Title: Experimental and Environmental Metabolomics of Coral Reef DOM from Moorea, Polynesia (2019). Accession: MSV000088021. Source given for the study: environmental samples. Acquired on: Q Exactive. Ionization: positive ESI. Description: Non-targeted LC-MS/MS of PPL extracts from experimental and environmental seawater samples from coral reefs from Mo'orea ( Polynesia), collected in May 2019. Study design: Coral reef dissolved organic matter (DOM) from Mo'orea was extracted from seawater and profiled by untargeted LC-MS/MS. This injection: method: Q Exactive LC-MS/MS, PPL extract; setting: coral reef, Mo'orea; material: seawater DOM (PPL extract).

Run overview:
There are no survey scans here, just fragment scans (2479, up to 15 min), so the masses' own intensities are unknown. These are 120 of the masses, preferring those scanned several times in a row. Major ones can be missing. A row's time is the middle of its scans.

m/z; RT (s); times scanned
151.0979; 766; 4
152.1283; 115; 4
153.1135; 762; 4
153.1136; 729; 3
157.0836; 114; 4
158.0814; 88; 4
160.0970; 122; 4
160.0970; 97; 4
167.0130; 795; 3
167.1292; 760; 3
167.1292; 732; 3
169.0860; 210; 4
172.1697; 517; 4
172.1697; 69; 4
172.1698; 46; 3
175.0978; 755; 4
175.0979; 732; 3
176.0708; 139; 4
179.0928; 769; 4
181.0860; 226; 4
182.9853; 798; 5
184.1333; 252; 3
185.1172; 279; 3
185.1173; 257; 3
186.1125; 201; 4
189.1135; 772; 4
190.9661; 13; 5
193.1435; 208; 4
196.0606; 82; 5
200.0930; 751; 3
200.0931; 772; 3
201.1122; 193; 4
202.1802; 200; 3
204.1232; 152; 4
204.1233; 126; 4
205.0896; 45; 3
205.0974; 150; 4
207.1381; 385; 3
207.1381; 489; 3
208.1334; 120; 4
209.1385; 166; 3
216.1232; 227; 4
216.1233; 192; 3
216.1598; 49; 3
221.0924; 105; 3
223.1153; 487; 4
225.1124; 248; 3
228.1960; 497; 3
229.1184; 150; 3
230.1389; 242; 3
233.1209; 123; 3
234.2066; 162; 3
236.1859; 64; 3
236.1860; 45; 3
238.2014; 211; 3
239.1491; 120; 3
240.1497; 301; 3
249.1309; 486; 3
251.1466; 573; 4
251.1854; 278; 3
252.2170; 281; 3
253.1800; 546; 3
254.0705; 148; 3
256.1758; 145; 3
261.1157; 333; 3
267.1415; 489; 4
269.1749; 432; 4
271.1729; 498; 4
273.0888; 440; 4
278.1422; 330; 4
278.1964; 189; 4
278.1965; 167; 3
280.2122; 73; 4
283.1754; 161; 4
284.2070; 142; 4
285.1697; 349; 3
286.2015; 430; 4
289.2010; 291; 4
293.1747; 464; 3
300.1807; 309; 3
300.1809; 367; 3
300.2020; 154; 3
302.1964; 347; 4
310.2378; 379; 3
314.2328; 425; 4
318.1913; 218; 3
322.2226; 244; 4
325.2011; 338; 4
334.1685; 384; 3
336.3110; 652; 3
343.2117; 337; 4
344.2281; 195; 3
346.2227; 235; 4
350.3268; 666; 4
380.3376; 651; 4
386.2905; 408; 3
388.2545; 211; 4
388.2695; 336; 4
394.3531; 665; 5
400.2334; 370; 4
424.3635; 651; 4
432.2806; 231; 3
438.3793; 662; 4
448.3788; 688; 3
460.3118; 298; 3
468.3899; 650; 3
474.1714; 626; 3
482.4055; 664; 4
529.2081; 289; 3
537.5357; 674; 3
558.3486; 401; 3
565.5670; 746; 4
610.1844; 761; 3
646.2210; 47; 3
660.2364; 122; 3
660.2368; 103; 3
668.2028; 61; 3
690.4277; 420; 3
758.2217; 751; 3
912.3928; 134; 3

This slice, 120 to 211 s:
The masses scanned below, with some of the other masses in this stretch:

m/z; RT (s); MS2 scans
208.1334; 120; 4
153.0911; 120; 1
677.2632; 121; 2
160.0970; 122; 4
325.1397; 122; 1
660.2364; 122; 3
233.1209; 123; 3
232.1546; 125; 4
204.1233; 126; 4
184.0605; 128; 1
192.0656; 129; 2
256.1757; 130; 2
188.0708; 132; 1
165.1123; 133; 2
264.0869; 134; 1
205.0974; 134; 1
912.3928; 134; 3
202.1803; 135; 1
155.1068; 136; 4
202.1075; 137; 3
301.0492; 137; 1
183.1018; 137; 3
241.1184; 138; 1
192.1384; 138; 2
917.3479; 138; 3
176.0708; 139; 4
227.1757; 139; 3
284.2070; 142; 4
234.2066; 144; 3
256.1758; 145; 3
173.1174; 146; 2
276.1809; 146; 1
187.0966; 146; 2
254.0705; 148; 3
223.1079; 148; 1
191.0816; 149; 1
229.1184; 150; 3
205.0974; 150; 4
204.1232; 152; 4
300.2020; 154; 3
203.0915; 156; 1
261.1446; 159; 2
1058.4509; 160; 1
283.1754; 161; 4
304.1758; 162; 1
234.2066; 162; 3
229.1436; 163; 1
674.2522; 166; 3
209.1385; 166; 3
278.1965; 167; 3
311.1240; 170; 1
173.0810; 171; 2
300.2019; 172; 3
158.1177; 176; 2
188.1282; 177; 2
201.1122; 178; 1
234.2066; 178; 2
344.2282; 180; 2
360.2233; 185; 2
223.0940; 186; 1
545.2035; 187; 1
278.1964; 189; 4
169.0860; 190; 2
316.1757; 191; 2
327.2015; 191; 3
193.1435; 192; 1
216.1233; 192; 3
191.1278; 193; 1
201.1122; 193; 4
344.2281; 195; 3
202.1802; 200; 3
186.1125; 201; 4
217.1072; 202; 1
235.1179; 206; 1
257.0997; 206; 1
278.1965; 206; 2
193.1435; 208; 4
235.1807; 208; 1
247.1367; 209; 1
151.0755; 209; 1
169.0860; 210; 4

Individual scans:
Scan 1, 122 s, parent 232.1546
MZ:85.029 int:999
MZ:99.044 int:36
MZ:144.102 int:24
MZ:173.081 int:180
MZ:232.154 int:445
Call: Ion formula C11H22NO4+; adduct and structure open. (p = 1.00).
Peak formulas, by exact mass: 85.029: C4H5O2+; 173.081: C8H13O4+ (C3H9N lost); 232.154: C11H22NO4+ (precursor)

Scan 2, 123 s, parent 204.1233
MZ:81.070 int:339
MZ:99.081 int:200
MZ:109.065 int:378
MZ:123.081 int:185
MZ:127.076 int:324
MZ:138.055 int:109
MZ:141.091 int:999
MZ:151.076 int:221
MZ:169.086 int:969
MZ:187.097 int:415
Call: Ion formula C9H18NO4+; adduct and structure open. (p = 1.00).
Peak formulas, by exact mass: 81.070: C6H9+; 99.081: C6H11O+; 109.065: C7H9O+; 123.081: C8H11O+; 127.076: C7H11O2+ (C2H7NO2 lost); 141.091: C8H13O2+ (CH5NO2 lost); 151.076: C9H11O2+ (2 H2O + NH3 lost); 169.086: C9H13O3+ (H2O + NH3 lost); 187.097: C9H15O4+ (NH3 lost)

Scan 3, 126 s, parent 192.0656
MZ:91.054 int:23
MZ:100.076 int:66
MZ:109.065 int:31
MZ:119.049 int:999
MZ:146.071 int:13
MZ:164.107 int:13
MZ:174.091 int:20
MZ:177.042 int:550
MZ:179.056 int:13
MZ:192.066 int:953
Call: C10H10NO3+; most likely C10H9NO3 as [M+H]+. No structure assigned. (p = 0.96).
Peak formulas, by exact mass: 119.049: C8H7O+ (C2H3NO2 lost); 177.042: C9H7NO3+•; 192.066: C10H10NO3+ (precursor)

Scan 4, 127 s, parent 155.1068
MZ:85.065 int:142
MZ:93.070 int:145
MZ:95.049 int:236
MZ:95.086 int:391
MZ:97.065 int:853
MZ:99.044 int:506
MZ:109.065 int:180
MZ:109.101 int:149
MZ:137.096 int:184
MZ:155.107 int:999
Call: Ion formula C9H15O2+; adduct and structure open. (p = 1.00).
Peak formulas, by exact mass: 85.065: C5H9O+ (C4H6O lost); 93.070: C7H9+ (C2H6O2 lost); 95.049: C6H7O+ (C3H8O lost); 95.086: C7H11+ (C2H4O2 lost); 97.065: C6H9O+ (C3H6O lost); 99.044: C5H7O2+ (C4H8 lost); 109.065: C7H9O+ (C2H6O lost); 109.101: C8H13+ (CH2O2 lost); 137.096: C9H13O+ (H2O lost); 155.107: C9H15O2+ (precursor)

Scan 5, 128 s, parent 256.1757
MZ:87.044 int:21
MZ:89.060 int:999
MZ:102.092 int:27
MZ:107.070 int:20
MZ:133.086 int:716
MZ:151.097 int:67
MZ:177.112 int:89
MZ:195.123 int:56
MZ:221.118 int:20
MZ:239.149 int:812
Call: pentaethylene glycol, OCCOCCOCCOCCOCCO; C10H22O6, [M+NH4]+. No standard was run. (p = 0.91). Likely class: Organooxygen compounds.
Candidates for C10H22O6 [M+NH4]+, with the chance of each: pentaethylene glycol, OCCOCCOCCOCCOCCO 0.91; other 0.09
Peak formulas, by exact mass: 89.060: C4H9O2+; 133.086: C6H13O3+; 151.097: C6H15O4+; 177.112: C8H17O4+; 195.123: C8H19O5+ (C2H7NO lost); 239.149: C10H23O6+ (NH3 lost)

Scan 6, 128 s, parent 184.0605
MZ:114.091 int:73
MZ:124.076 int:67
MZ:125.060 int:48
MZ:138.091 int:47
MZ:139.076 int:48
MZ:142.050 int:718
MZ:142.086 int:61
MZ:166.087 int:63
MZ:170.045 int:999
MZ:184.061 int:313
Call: C8H10NO4+; most likely C8H9NO4 as [M+H]+. No structure assigned. (p = 0.96).
Candidates for C8H9NO4 [M+H]+, with the chance of each: methyl 5-(dihydroxymethyl)pyridine-2-carboxylate, COC(=O)c1ccc(C(O)O)cn1 0.16; other 0.84
Peak formulas, by exact mass: 125.060: C7H9O2+ (CHNO2 lost); 142.050: C6H8NO3+ (C2H2O lost); 170.045: C7H8NO4+ (CH2 lost); 184.061: C8H10NO4+ (precursor)

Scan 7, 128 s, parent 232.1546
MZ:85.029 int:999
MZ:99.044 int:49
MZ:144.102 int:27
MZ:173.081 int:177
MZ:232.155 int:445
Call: Ion formula C11H22NO4+; adduct and structure open. (p = 1.00).
Peak formulas, by exact mass: 85.029: C4H5O2+; 99.044: C5H7O2+; 173.081: C8H13O4+ (C3H9N lost); 232.155: C11H22NO4+ (precursor)

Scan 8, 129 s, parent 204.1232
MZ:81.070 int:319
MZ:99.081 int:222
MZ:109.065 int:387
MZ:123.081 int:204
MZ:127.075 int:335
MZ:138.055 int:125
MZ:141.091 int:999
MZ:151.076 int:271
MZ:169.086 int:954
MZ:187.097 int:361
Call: Ion formula C9H18NO4+; adduct and structure open. (p = 1.00).
Peak formulas, by exact mass: 81.070: C6H9+; 99.081: C6H11O+; 109.065: C7H9O+; 123.081: C8H11O+; 127.075: C7H11O2+ (C2H7NO2 lost); 141.091: C8H13O2+ (CH5NO2 lost); 151.076: C9H11O2+ (2 H2O + NH3 lost); 169.086: C9H13O3+ (H2O + NH3 lost); 187.097: C9H15O4+ (NH3 lost)

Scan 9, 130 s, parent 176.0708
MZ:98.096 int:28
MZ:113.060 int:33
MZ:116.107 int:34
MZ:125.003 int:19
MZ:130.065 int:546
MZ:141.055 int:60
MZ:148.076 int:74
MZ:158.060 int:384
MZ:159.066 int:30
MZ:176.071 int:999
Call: Ion formula C10H10NO2+; adduct and structure open. (p = 1.00).
Peak formulas, by exact mass: 130.065: C9H8N+ (CH2O2 lost); 148.076: C9H10NO+ (CO lost); 158.060: C10H8NO+ (H2O lost); 176.071: C10H10NO2+ (precursor)

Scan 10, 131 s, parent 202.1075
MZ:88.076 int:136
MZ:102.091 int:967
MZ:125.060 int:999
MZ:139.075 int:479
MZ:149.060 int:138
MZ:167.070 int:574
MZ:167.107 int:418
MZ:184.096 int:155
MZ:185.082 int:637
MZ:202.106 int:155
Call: Ion formula C9H16NO4+; adduct and structure open. (p = 1.00).
Peak formulas, by exact mass: 125.060: C7H9O2+ (C2H7NO2 lost); 139.075: C8H11O2+ (CH5NO2 lost); 149.060: C9H9O2+ (2 H2O + NH3 lost); 167.070: C9H11O3+ (H2O + NH3 lost); 184.096: C9H14NO3+ (H2O lost); 185.082: C9H13O4+ (NH3 lost); 202.106: C9H16NO4+ (precursor)

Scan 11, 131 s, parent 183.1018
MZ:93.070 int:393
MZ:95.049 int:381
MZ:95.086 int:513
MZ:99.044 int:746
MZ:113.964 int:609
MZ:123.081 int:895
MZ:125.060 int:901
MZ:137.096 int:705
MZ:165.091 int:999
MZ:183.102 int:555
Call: Ion formula C10H15O3+; adduct and structure open. May be an in-source fragment. (p = 1.00).
Peak formulas, by exact mass: 93.070: C7H9+ (C3H6O3 lost); 95.049: C6H7O+ (C4H8O2 lost); 95.086: C7H11+ (C3H4O3 lost); 99.044: C5H7O2+ (C5H8O lost); 123.081: C8H11O+ (C2H4O2 lost); 125.060: C7H9O2+ (C3H6O lost); 137.096: C9H13O+ (CH2O2 lost); 165.091: C10H13O2+ (H2O lost); 183.102: C10H15O3+ (precursor)

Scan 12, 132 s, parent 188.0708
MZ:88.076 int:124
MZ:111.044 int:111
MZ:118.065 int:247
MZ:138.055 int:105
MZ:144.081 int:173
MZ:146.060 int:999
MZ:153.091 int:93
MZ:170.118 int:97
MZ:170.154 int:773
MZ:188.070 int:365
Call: Ion formula C11H10NO2+; adduct and structure open. (p = 1.00).
Peak formulas, by exact mass: 111.044: C6H7O2+ (C5H3N lost); 118.065: C8H8N+ (C3H2O2 lost); 138.055: C7H8NO2+ (C4H2 lost); 144.081: C10H10N+ (CO2 lost); 146.060: C9H8NO+ (C2H2O lost); 188.070: C11H10NO2+ (precursor)

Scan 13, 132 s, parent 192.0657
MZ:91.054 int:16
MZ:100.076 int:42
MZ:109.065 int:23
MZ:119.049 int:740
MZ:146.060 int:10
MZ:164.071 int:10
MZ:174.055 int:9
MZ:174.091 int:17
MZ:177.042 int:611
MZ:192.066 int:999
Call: C10H10NO3+; most likely C10H9NO3 as [M+H]+. No structure assigned. (p = 0.96).
Peak formulas, by exact mass: 119.049: C8H7O+ (C2H3NO2 lost); 177.042: C9H7NO3+•; 192.066: C10H10NO3+ (precursor)

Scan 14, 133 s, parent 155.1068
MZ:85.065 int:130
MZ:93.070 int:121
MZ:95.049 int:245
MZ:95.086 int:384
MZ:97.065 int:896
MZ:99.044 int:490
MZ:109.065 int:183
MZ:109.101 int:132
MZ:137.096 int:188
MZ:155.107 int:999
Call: Ion formula C9H15O2+; adduct and structure open. (p = 1.00).
Peak formulas, by exact mass: 85.065: C5H9O+ (C4H6O lost); 93.070: C7H9+ (C2H6O2 lost); 95.049: C6H7O+ (C3H8O lost); 95.086: C7H11+ (C2H4O2 lost); 97.065: C6H9O+ (C3H6O lost); 99.044: C5H7O2+ (C4H8 lost); 109.065: C7H9O+ (C2H6O lost); 109.101: C8H13+ (CH2O2 lost); 137.096: C9H13O+ (H2O lost); 155.107: C9H15O2+ (precursor)

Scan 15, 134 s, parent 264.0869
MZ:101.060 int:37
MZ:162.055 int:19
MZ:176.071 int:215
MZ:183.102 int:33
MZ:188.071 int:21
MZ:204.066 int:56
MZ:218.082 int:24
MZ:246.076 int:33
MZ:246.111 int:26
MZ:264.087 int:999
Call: Ion formula C13H14NO5+; adduct and structure open. (p = 0.98).
Peak formulas, by exact mass: 101.060: C5H9O2+; 162.055: C9H8NO2+; 176.071: C10H10NO2+ (C3H4O3 lost); 188.071: C11H10NO2+ (C2H4O3 lost); 204.066: C11H10NO3+ (C2H4O2 lost); 218.082: C12H12NO3+ (CH2O2 lost); 246.076: C13H12NO4+ (H2O lost); 264.087: C13H14NO5+ (precursor)

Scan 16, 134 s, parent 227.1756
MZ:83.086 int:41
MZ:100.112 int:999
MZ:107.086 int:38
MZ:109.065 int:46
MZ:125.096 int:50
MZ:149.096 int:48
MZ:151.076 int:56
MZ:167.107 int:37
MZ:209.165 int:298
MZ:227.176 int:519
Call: Ion formula C12H23N2O2+; adduct and structure open. (p = 1.00).
Peak formulas, by exact mass: 83.086: C6H11+; 100.112: C6H14N+; 109.065: C7H9O+; 125.096: C8H13O+; 149.096: C10H13O+; 209.165: C12H21N2O+ (H2O lost); 227.176: C12H23N2O2+ (precursor)

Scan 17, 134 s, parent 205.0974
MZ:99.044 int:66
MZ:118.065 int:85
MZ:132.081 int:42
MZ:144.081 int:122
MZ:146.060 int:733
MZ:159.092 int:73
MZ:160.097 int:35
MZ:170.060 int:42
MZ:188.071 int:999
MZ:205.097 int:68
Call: [M+H]+ of Tryptophan (C11H12N2O2); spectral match. NC(Cc1c[nH]c2ccccc12)C(=O)O The isomer O=C(O)CNCc1c[nH]c2ccccc12 fits about as well.
Peak formulas, by exact mass: 118.065: C8H8N+ (C3H5NO2 lost); 132.081: C9H10N+ (C2H3NO2 lost); 144.081: C10H10N+ (CH3NO2 lost); 146.060: C9H8NO+ (C2H5NO lost); 159.092: C10H11N2+ (CH2O2 lost); 170.060: C11H8NO+ (H2O + NH3 lost); 188.071: C11H10NO2+ (NH3 lost); 205.097: C11H13N2O2+ (precursor)

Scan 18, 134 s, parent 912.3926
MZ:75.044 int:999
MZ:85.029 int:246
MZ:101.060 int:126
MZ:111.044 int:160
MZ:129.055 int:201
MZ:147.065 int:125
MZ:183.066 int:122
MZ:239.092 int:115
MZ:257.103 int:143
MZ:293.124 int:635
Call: By mass alone: 147.065 C6H11O4+, 129.055 C6H9O3+, 111.044 C6H7O2+, 101.060 C5H9O2+, 85.029 C4H5O2+, 75.044 C3H7O2+. No formula scored well. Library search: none.

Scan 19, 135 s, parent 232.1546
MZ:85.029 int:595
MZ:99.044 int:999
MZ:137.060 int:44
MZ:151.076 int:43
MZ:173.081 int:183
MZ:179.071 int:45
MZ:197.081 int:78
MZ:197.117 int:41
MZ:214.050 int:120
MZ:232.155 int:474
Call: [M+H]+ of CAR 4:0, C11H21NO4 (rule-based lipid annotation).
Peak formulas, by exact mass: 85.029: C4H5O2+; 99.044: C5H7O2+; 137.060: C8H9O2+; 151.076: C9H11O2+; 173.081: C8H13O4+ (C3H9N lost); 197.117: C11H17O3+ (H2O + NH3 lost); 232.155: C11H22NO4+ (precursor)

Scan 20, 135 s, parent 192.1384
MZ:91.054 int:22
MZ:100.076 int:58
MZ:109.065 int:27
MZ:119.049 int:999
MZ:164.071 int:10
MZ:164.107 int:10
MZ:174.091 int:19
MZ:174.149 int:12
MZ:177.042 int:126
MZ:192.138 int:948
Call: Ion formula C12H18NO+; adduct and structure open. (p = 1.00).
Peak formulas, by exact mass: 100.076: C5H10NO+ (C7H8 lost); 119.049: C8H7O+ (C4H11N lost); 192.138: C12H18NO+ (precursor)

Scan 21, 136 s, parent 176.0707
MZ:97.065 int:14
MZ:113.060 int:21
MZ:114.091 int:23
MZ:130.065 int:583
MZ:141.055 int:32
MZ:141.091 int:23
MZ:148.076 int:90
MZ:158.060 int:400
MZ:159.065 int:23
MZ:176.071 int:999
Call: Ion formula C10H10NO2+; adduct and structure open. (p = 1.00).
Peak formulas, by exact mass: 130.065: C9H8N+ (CH2O2 lost); 148.076: C9H10NO+ (CO lost); 158.060: C10H8NO+ (H2O lost); 176.071: C10H10NO2+ (precursor)

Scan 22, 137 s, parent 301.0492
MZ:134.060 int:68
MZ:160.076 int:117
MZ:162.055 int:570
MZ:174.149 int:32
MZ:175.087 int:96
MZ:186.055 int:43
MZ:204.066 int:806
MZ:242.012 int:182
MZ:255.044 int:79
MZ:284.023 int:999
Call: C11H13N2O6S+; most likely C11H12N2O6S as [M+H]+. No structure assigned. (p = 0.96).
Candidates for C11H12N2O6S [M+H]+, with the chance of each: NC(Cc1c[nH]c2ccc(OS(=O)(=O)O)cc12)C(=O)O (in silico) 0.07; NC(Cc1c[nH]c2cc(OS(=O)(=O)O)ccc12)C(=O)O (in silico) 0.06; other 0.87
Peak formulas, by exact mass: 134.060: C8H8NO+; 160.076: C10H10NO+; 162.055: C9H8NO2+; 175.087: C10H11N2O+; 204.066: C11H10NO3+ (H3NO3S lost); 242.012: C9H8NO5S+ (C2H5NO lost); 255.044: C10H11N2O4S+ (CH2O2 lost); 284.023: C11H10NO6S+ (NH3 lost)

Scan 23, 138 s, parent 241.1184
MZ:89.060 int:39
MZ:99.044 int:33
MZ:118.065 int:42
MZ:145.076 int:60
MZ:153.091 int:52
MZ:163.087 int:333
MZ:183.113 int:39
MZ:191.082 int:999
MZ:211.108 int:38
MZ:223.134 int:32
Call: C11H17N2O4+; most likely C11H16N2O4 as [M+H]+. No structure assigned. (p = 0.81).
Peak formulas, by exact mass: 118.065: C8H8N+; 145.076: C9H9N2+; 153.091: C9H13O2+ (C2H4N2O2 lost); 163.087: C9H11N2O+ (C2H6O3 lost); 191.082: C10H11N2O2+

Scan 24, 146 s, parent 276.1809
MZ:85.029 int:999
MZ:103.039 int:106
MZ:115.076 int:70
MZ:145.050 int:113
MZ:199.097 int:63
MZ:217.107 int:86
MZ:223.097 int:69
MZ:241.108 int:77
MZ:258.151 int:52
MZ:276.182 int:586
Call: Lipid: CAR 6:0;O (C13H25NO5, [M+H]+).
Peak formulas, by exact mass: 85.029: C4H5O2+; 103.039: C4H7O3+; 115.076: C6H11O2+; 145.050: C6H9O4+; 199.097: C10H15O4+; 217.107: C10H17O5+ (C3H9N lost); 276.182: C13H26NO5+ (precursor)

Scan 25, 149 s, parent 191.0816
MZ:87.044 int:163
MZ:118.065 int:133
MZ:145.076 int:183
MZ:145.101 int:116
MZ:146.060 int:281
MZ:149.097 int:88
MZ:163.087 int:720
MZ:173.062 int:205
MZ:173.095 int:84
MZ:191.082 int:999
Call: Ion formula C10H11N2O2+; adduct and structure open. (p = 1.00).
Candidates for C10H12N2O3 [M+H-H2O]+, with the chance of each: Kynurenine, Nc1ccccc1C(=O)CC(N)C(=O)O 0.16; other 0.84
Peak formulas, by exact mass: 87.044: C4H7O2+; 118.065: C8H8N+ (C2H3NO2 lost); 145.076: C9H9N2+ (CH2O2 lost); 146.060: C9H8NO+ (CH3NO lost); 163.087: C9H11N2O+ (CO lost); 191.082: C10H11N2O2+ (precursor)

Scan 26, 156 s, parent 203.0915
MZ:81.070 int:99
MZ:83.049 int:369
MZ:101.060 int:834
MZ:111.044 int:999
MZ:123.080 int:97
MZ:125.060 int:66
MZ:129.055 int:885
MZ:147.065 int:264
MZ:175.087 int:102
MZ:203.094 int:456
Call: Ion formula C9H15O5+; adduct and structure open. (p = 1.00).
Candidates, with the chance of each: 6-(2,3-dihydroxypropoxy)-6-oxohexanoic acid, O=C(O)CCCCC(=O)OCC(O)CO as [M+H-H2O]+ 0.09; 6-(oxiran-2-ylmethoxy)-6-oxohexanoic acid, O=C(O)CCCCC(=O)OCC1CO1 as [M+H]+ 0.03; O=C1CCCCC(=O)OCC(O)CO1 as [M+H]+ (in silico) 0.03; other 0.85
Peak formulas, by exact mass: 81.070: C6H9+; 83.049: C5H7O+; 101.060: C5H9O2+; 111.044: C6H7O2+ (C3H8O3 lost); 123.080: C8H11O+ (CH4O4 lost); 125.060: C7H9O2+ (C2H6O3 lost); 129.055: C6H9O3+ (C3H6O2 lost); 147.065: C6H11O4+ (C3H4O lost)

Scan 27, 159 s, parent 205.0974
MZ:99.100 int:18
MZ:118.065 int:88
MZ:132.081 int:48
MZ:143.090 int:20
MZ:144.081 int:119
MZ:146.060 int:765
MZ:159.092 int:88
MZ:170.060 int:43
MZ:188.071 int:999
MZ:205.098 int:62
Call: Neutral formula C11H12N2O2 ([M+H]+); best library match Tryptophan, SMILES NC(Cc1c[nH]c2ccccc12)C(=O)O. The spectrum does not separate it from O=C(O)CNCc1c[nH]c2ccccc12.
Peak formulas, by exact mass: 118.065: C8H8N+ (C3H5NO2 lost); 132.081: C9H10N+ (C2H3NO2 lost); 144.081: C10H10N+ (CH3NO2 lost); 146.060: C9H8NO+ (C2H5NO lost); 159.092: C10H11N2+ (CH2O2 lost); 170.060: C11H8NO+ (H2O + NH3 lost); 188.071: C11H10NO2+ (NH3 lost); 205.098: C11H13N2O2+ (precursor)

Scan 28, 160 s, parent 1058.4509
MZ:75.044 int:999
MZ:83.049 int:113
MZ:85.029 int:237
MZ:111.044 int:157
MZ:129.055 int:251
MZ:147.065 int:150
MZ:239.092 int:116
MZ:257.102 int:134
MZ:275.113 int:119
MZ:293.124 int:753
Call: By mass alone: 147.065 C6H11O4+, 129.055 C6H9O3+, 111.044 C6H7O2+, 85.029 C4H5O2+, 83.049 C5H7O+, 75.044 C3H7O2+. No formula scored well. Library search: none.

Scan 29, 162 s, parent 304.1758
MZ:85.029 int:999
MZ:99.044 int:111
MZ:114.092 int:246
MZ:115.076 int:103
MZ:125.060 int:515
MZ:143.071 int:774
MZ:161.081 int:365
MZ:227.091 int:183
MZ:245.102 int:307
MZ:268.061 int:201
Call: [M+H]+ of CAR 7:1;O2, C14H25NO6 (rule-based lipid annotation).
Peak formulas, by exact mass: 85.029: C4H5O2+; 99.044: C5H7O2+; 114.092: C6H12NO+; 115.076: C6H11O2+; 125.060: C7H9O2+; 143.071: C7H11O3+; 161.081: C7H13O4+; 227.091: C11H15O5+; 245.102: C11H17O6+ (C3H9N lost)

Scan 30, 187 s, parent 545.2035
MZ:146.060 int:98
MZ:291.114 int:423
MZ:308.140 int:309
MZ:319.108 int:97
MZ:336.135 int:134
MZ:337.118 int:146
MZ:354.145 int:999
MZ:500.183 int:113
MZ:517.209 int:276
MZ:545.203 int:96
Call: C29H29N4O7+; most likely C29H28N4O7 as [M+H]+. No structure assigned. (p = 0.99).
Peak formulas, by exact mass: 146.060: C9H8NO+; 291.114: C18H15N2O2+; 308.140: C18H18N3O2+; 319.108: C19H15N2O3+; 336.135: C19H18N3O3+; 337.118: C19H17N2O4+; 354.145: C19H20N3O4+; 500.183: C28H26N3O6+ (CH3NO lost); 517.209: C28H29N4O6+ (CO lost); 545.203: C29H29N4O7+ (precursor)

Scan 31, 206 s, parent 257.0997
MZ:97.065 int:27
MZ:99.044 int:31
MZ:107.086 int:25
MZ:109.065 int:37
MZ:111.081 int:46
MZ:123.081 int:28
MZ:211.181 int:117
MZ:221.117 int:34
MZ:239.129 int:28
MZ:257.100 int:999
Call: Ion formula C10H18NaO6+; adduct and structure open. This ion alone may not settle the call. (p = 0.98).
Peak formulas, by exact mass: 97.065: C6H9O+; 99.044: C5H7O2+; 107.086: C8H11+; 109.065: C7H9O+; 111.081: C7H11O+; 123.081: C8H11O+; 257.100: C10H18NaO6+ (precursor)

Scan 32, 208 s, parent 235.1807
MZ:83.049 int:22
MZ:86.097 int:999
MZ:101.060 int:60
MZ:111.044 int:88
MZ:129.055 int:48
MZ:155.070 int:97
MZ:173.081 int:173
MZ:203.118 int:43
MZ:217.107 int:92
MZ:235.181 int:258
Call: C14H23N2O+; most likely C14H22N2O as [M+H]+. No structure assigned. (p = 0.96). Likely class: Benzene and substituted derivatives.
Peak formulas, by exact mass: 86.097: C5H12N+; 235.181: C14H23N2O+ (precursor)

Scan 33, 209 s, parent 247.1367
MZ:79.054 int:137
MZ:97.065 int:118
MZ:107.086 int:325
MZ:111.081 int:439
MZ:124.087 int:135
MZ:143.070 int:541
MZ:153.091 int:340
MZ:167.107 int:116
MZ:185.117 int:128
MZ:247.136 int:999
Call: By mass alone: 143.070 C7H11O3+, 111.081 C7H11O+, 97.065 C6H9O+. Ranked ion formulas (unconfirmed): C12H23O3S+, score 0.44. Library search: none.

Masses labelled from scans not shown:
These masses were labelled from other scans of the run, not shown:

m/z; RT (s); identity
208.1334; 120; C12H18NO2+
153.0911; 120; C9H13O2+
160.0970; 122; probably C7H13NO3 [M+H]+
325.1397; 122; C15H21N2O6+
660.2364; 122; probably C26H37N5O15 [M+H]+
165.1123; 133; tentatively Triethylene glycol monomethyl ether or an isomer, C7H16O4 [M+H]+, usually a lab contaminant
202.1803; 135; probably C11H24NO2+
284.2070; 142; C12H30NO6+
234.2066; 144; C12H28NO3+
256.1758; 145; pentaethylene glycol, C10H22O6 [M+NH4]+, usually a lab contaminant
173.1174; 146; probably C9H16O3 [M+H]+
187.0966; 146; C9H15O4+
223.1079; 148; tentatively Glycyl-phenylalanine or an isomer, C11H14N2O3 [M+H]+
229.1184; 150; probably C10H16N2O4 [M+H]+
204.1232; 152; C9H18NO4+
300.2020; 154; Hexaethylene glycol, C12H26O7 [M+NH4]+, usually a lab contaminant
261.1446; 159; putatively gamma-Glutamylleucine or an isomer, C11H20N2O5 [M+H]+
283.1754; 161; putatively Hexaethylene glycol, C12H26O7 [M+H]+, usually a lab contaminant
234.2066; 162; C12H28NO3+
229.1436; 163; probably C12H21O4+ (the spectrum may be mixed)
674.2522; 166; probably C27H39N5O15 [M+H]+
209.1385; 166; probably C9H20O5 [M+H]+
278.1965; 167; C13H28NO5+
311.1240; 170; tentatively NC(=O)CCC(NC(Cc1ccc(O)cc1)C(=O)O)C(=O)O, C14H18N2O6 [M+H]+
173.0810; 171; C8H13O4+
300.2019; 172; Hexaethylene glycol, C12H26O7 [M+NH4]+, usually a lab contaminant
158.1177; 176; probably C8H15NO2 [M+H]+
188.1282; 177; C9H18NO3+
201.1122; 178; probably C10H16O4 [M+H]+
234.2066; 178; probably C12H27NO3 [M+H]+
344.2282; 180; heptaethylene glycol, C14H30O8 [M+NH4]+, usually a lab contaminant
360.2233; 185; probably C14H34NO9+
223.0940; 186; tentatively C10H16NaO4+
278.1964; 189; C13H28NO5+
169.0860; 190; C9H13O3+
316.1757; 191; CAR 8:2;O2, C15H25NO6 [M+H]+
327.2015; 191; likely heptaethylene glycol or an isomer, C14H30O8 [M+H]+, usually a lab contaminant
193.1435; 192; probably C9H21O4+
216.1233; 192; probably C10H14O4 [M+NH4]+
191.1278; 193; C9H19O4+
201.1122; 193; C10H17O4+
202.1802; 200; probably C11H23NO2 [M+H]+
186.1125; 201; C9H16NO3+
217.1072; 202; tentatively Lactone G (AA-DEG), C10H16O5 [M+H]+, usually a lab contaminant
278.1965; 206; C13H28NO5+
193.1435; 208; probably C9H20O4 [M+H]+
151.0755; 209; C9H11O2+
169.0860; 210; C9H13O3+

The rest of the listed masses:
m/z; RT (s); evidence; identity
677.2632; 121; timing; probably [M+NH4]+ of the molecule that gives 660.2364 (C26H37N5O15)
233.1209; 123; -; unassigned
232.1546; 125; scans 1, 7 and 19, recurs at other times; CAR 4:0, C11H21NO4 [M+H]+ (perhaps background, or a peak's tail)
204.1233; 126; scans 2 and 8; C9H18NO4+
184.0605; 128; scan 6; probably C8H9NO4 [M+H]+
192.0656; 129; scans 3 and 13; probably C10H9NO3 [M+H]+
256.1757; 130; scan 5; pentaethylene glycol, C10H22O6 [M+NH4]+, usually a lab contaminant
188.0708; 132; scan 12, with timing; probably [M+H-NH3]+ of the molecule that gives 205.0974 (putatively Tryptophan or an isomer)
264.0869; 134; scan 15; C13H14NO5+
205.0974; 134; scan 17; putatively Tryptophan or an isomer, C11H12N2O2 [M+H]+
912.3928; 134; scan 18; unassigned
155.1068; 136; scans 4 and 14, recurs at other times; C9H15O2+ (perhaps background, or a peak's tail)
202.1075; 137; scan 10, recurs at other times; C9H16NO4+ (perhaps background, or a peak's tail)
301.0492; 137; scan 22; probably C11H12N2O6S [M+H]+
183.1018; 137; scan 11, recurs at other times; C10H15O3+ (perhaps background, or a peak's tail)
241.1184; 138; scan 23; probably C11H16N2O4 [M+H]+
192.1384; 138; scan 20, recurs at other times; C12H18NO+ (perhaps background, or a peak's tail)
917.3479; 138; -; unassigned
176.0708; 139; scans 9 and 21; C10H10NO2+
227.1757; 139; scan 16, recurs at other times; C12H23N2O2+ (perhaps background, or a peak's tail)
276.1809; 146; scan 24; CAR 6:0;O, C13H25NO5 [M+H]+
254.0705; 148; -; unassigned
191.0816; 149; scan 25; C10H11N2O2+
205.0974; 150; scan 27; putatively Tryptophan or an isomer, C11H12N2O2 [M+H]+
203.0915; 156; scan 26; C9H15O5+
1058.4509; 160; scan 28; unassigned
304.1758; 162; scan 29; CAR 7:1;O2, C14H25NO6 [M+H]+
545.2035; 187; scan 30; probably C29H28N4O7 [M+H]+
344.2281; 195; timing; probably [M+NH4]+ of the molecule that gives 327.2015 (likely heptaethylene glycol or an isomer), usually a lab contaminant
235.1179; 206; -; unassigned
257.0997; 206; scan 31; probably C10H18NaO6+
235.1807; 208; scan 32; probably C14H22N2O [M+H]+
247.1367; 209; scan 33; unassigned

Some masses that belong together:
- At 122 s, 2 masses probably come from one molecule, C26H37N5O15: 660.2364 [M+H]+ and 677.2632 [M+NH4]+.
- At 134 s, 2 masses probably come from one molecule, putatively Tryptophan or an isomer (C11H12N2O2): 205.0974 [M+H]+ and 188.0708 [M+H-NH3]+.
- At 191 s, 2 masses probably come from one molecule, likely heptaethylene glycol or an isomer (C14H30O8), usually a lab contaminant: 327.2015 [M+H]+ and 344.2281 [M+NH4]+.